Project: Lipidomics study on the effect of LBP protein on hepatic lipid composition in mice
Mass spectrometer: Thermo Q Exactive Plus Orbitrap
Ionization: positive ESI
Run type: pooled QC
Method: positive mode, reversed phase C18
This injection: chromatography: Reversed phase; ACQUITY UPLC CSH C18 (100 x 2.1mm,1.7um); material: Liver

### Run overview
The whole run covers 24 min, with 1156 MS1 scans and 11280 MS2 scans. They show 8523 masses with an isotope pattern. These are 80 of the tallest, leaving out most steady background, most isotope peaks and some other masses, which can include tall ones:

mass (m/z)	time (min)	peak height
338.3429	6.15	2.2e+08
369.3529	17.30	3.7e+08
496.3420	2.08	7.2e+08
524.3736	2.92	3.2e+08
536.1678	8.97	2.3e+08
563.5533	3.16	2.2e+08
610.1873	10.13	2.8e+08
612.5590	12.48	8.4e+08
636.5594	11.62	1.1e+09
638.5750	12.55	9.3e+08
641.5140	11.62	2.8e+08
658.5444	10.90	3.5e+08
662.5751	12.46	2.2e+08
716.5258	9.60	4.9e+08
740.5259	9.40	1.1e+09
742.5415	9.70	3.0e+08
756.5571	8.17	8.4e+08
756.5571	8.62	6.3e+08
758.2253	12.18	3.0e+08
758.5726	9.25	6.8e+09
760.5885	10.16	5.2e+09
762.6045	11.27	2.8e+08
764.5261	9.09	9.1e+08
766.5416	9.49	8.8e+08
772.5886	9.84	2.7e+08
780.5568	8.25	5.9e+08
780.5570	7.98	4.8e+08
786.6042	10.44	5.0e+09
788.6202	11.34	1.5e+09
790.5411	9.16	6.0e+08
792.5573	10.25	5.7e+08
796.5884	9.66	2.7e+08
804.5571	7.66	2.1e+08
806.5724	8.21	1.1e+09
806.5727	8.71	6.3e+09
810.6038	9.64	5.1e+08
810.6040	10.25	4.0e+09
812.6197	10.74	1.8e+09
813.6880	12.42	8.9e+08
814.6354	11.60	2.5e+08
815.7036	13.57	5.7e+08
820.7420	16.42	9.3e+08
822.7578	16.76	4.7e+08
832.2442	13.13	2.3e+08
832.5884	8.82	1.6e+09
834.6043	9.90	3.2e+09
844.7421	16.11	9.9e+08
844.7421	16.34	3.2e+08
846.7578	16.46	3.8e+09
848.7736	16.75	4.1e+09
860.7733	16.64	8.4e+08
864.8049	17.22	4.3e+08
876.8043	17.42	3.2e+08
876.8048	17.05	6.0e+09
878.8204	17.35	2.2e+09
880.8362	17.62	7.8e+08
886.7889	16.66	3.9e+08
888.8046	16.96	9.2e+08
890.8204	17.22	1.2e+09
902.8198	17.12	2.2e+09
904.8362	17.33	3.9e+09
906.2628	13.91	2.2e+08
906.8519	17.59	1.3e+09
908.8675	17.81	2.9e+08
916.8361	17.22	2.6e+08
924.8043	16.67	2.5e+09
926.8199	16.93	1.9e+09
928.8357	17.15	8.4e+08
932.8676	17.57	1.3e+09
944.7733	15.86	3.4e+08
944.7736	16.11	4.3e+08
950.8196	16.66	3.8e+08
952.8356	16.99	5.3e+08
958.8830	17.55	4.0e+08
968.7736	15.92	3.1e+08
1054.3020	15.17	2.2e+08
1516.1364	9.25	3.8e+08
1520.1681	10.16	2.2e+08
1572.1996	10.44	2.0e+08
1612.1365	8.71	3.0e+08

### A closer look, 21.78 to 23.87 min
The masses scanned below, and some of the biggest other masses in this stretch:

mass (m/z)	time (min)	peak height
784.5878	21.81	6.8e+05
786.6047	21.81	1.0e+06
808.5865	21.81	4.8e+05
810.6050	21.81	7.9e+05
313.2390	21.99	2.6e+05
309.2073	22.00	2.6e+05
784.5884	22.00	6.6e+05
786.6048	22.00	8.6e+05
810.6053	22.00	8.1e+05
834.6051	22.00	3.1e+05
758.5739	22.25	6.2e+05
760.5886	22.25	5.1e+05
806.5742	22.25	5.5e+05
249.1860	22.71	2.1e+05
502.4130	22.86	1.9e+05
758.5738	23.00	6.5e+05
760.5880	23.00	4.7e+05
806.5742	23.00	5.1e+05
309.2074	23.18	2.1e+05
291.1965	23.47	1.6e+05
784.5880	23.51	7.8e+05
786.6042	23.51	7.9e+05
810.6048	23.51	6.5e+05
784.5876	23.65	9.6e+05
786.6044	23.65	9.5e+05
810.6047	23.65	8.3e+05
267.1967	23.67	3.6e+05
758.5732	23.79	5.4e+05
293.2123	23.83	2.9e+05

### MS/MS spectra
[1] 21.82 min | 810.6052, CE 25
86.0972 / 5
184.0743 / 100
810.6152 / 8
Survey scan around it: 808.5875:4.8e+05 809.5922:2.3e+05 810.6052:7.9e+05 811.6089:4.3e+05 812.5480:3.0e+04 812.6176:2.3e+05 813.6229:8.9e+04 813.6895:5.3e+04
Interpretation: Likely formula C46H84NO8P ([M+H]+, ion C46H85NO8P+). Confidence 0.93.
Fragment ions:
86.0972 C5H12N+
184.0743 C5H15NO4P+
810.6152 C46H85NO8P+ (precursor)

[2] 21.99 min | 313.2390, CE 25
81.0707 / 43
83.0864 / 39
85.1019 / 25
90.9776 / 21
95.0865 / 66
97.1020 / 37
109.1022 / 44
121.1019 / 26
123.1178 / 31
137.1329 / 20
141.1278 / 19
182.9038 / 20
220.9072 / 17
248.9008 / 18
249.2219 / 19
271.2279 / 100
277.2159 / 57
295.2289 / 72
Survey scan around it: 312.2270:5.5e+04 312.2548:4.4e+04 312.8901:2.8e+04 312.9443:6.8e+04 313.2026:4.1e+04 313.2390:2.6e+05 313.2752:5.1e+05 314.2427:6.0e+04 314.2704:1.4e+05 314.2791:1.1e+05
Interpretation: The ion is C18H33O4+. Confidence 0.98.
Fragment ions:
81.0707 C6H9+
83.0864 C6H11+
85.1019 C6H13+
95.0865 C7H11+
97.1020 C7H13+
109.1022 C8H13+
123.1178 C9H15+
137.1329 C10H17+
141.1278 C9H17O+
271.2279 C16H31O3+ (C2H2O lost)
295.2289 C18H31O3+ (H2O lost)

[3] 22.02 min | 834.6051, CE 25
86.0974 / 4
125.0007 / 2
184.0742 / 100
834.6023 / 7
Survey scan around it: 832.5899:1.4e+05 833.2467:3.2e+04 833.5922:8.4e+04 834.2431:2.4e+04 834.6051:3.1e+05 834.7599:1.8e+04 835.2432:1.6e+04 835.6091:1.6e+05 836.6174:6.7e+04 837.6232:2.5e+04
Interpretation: [M+H]+ of PC 40:6, C48H84NO8P. Confidence 0.98.
Fragment ions:
86.0974 C5H12N+
184.0742 C5H15NO4P+
834.6023 C48H85NO8P+ (precursor)

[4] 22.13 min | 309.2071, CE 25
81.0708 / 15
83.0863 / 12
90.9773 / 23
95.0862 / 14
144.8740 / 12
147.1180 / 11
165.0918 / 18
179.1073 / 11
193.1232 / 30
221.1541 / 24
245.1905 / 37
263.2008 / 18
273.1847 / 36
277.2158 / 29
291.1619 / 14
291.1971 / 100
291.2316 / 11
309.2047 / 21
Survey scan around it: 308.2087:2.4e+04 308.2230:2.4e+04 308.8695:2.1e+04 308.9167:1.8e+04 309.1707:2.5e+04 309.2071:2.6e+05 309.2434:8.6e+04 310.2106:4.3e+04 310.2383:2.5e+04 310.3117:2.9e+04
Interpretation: The ion is C18H29O4+. Confidence 0.98.
Fragment ions:
81.0708 C6H9+
83.0863 C6H11+
95.0862 C7H11+
147.1180 C11H15+
165.0918 C10H13O2+
179.1073 C11H15O2+
193.1232 C12H17O2+
291.1971 C18H27O3+ (H2O lost)

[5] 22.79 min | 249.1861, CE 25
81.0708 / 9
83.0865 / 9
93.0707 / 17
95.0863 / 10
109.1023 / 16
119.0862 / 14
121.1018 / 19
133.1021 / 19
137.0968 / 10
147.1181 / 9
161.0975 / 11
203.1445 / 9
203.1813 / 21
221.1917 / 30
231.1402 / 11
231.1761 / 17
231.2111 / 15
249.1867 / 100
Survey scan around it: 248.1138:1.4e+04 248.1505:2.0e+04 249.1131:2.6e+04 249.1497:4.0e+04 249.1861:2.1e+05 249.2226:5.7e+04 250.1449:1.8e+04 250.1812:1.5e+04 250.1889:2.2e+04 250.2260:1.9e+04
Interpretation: The ion is C16H25O2+. Confidence 1.00.
Fragment ions:
81.0708 C6H9+
83.0865 C6H11+
93.0707 C7H9+
95.0863 C7H11+
109.1023 C8H13+
119.0862 C9H11+
133.1021 C10H13+
137.0968 C9H13O+
147.1181 C11H15+
161.0975 C11H13O+ (C5H12O lost)
203.1445 C14H19O+ (C2H6O lost)
203.1813 C15H23+ (CH2O2 lost)
221.1917 C15H25O+ (CO lost)
231.1761 C16H23O+ (H2O lost)
249.1867 C16H25O2+ (precursor)

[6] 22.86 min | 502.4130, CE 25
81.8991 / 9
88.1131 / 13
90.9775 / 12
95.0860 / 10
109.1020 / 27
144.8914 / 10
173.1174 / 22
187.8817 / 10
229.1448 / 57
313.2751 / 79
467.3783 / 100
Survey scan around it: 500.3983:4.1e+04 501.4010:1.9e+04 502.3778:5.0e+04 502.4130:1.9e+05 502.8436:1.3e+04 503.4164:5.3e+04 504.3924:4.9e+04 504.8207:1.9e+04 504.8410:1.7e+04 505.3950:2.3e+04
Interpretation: Ion formula probably C28H56NO6+.
Fragment ions:
95.0860 C7H11+
109.1020 C8H13+
229.1448 C12H21O4+
313.2751 C19H37O3+
467.3783 C28H51O5+ (H2O + NH3 lost)

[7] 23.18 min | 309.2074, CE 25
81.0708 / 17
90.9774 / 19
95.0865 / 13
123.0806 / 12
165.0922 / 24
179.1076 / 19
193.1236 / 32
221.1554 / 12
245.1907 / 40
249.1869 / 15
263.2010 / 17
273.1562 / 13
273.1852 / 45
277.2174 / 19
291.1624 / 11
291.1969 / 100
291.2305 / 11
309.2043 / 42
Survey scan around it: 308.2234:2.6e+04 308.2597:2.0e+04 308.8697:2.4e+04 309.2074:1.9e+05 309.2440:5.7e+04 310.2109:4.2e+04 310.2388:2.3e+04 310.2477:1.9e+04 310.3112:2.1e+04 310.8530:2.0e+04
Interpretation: The ion is C18H29O4+. Confidence 0.98.
Fragment ions:
81.0708 C6H9+
95.0865 C7H11+
123.0806 C8H11O+
165.0922 C10H13O2+
179.1076 C11H15O2+
193.1236 C12H17O2+
221.1554 C14H21O2+ (C4H8O2 lost)
249.1869 C16H25O2+ (C2H4O2 lost)
291.1969 C18H27O3+ (H2O lost)

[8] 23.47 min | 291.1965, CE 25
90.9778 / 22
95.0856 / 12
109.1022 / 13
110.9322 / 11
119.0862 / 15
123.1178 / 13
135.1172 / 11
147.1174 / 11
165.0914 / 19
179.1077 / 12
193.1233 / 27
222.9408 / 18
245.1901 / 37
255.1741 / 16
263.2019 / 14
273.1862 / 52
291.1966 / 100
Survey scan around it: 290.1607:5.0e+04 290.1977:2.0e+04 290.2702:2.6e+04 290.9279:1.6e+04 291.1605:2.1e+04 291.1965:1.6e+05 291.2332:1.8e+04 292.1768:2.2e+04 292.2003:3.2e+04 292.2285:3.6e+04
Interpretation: The ion is C18H27O3+. Confidence 0.98.
Fragment ions:
95.0856 C7H11+
109.1022 C8H13+
119.0862 C9H11+
123.1178 C9H15+
135.1172 C10H15+
147.1174 C11H15+
179.1077 C11H15O2+
193.1233 C12H17O2+ (C6H10O lost)
263.2019 C17H27O2+ (CO lost)
273.1862 C18H25O2+ (H2O lost)
291.1966 C18H27O3+ (precursor)

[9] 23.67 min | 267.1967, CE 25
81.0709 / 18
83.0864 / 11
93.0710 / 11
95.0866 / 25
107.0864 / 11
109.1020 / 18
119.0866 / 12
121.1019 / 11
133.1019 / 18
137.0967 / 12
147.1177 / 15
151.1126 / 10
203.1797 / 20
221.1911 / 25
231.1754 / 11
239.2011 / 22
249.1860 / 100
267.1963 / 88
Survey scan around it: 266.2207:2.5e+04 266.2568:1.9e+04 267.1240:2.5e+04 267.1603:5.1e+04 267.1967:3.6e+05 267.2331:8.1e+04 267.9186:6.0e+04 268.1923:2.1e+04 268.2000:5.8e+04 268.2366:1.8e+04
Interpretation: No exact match. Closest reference: FA 18:2;O3 ([M+H-2H2O]+ 293.2111), shifted by -26.0157 (-C2H2). Ion formula C16H27O3+. Treat the relationship as a lead only.
Fragment ions:
81.0709 C6H9+
83.0864 C6H11+
93.0710 C7H9+
95.0866 C7H11+
107.0864 C8H11+
109.1020 C8H13+
119.0866 C9H11+
133.1019 C10H13+
137.0967 C9H13O+
147.1177 C11H15+
151.1126 C10H15O+
221.1911 C15H25O+ (CH2O2 lost)
231.1754 C16H23O+ (2 H2O lost)
249.1860 C16H25O2+ (H2O lost)
267.1963 C16H27O3+ (precursor)

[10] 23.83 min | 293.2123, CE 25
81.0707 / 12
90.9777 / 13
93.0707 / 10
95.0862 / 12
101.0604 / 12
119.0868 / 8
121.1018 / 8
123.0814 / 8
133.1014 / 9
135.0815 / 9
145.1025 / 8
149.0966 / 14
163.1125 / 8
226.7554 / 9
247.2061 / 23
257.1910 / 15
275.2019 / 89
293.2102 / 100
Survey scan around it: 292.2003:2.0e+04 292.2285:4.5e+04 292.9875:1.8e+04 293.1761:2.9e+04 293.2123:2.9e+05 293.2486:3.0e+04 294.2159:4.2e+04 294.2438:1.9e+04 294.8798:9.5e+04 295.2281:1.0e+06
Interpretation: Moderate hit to 8-[3-oxo-2-[(E)-pent-2-enyl]cyclopenten-1-yl]octanoic acid, C1(=O)CCC(CCCCCCCC(=O)O)=C1CC=CCC; C18H28O3 as [M+H]+. The formula is firmer than the structure.
Fragment ions:
81.0707 C6H9+
93.0707 C7H9+
95.0862 C7H11+
119.0868 C9H11+
123.0814 C8H11O+
133.1014 C10H13+
135.0815 C9H11O+
145.1025 C11H13+
163.1125 C11H15O+
275.2019 C18H27O2+ (H2O lost)
293.2102 C18H29O3+ (precursor)

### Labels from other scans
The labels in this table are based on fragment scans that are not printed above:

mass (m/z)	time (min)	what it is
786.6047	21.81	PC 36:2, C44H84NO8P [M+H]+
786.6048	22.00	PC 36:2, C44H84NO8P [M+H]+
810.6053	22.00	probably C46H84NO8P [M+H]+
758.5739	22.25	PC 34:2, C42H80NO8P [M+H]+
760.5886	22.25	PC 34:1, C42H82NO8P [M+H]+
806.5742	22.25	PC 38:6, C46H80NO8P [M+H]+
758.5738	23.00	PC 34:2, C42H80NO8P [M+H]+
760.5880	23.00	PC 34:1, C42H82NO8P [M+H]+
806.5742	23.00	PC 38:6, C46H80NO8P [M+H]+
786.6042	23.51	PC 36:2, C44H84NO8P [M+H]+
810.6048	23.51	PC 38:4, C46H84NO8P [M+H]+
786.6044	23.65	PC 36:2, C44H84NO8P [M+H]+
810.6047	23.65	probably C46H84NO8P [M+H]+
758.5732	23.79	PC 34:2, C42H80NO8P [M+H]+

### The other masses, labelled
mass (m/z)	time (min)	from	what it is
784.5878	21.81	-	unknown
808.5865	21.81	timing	probably [M+Na]+ of the molecule that gives 786.6047 (PC 36:2)
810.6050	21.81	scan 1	probably C46H84NO8P [M+H]+
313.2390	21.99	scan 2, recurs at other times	C18H33O4+ (perhaps background, or a peak's tail)
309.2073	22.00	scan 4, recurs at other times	C18H29O4+ (perhaps background, or a peak's tail)
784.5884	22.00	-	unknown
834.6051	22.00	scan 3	PC 40:6, C48H84NO8P [M+H]+
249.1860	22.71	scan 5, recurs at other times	C16H25O2+ (perhaps background, or a peak's tail)
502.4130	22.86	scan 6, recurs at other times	tentatively C28H56NO6+ (perhaps background, or a peak's tail)
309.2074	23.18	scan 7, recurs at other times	C18H29O4+ (perhaps background, or a peak's tail)
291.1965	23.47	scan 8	C18H27O3+
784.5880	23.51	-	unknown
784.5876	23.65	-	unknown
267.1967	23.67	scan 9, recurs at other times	C16H27O3+ (perhaps background, or a peak's tail)
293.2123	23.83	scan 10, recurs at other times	tentatively 8-[3-oxo-2-[(E)-pent-2-enyl]cyclopenten-1-yl]octanoic acid or an isomer, C18H28O3 [M+H]+ (perhaps background, or a peak's tail)

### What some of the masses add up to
- At 21.81 min, 2 masses probably come from one molecule, PC 36:2 (C44H84NO8P): 786.6047 [M+H]+ and 808.5865 [M+Na]+.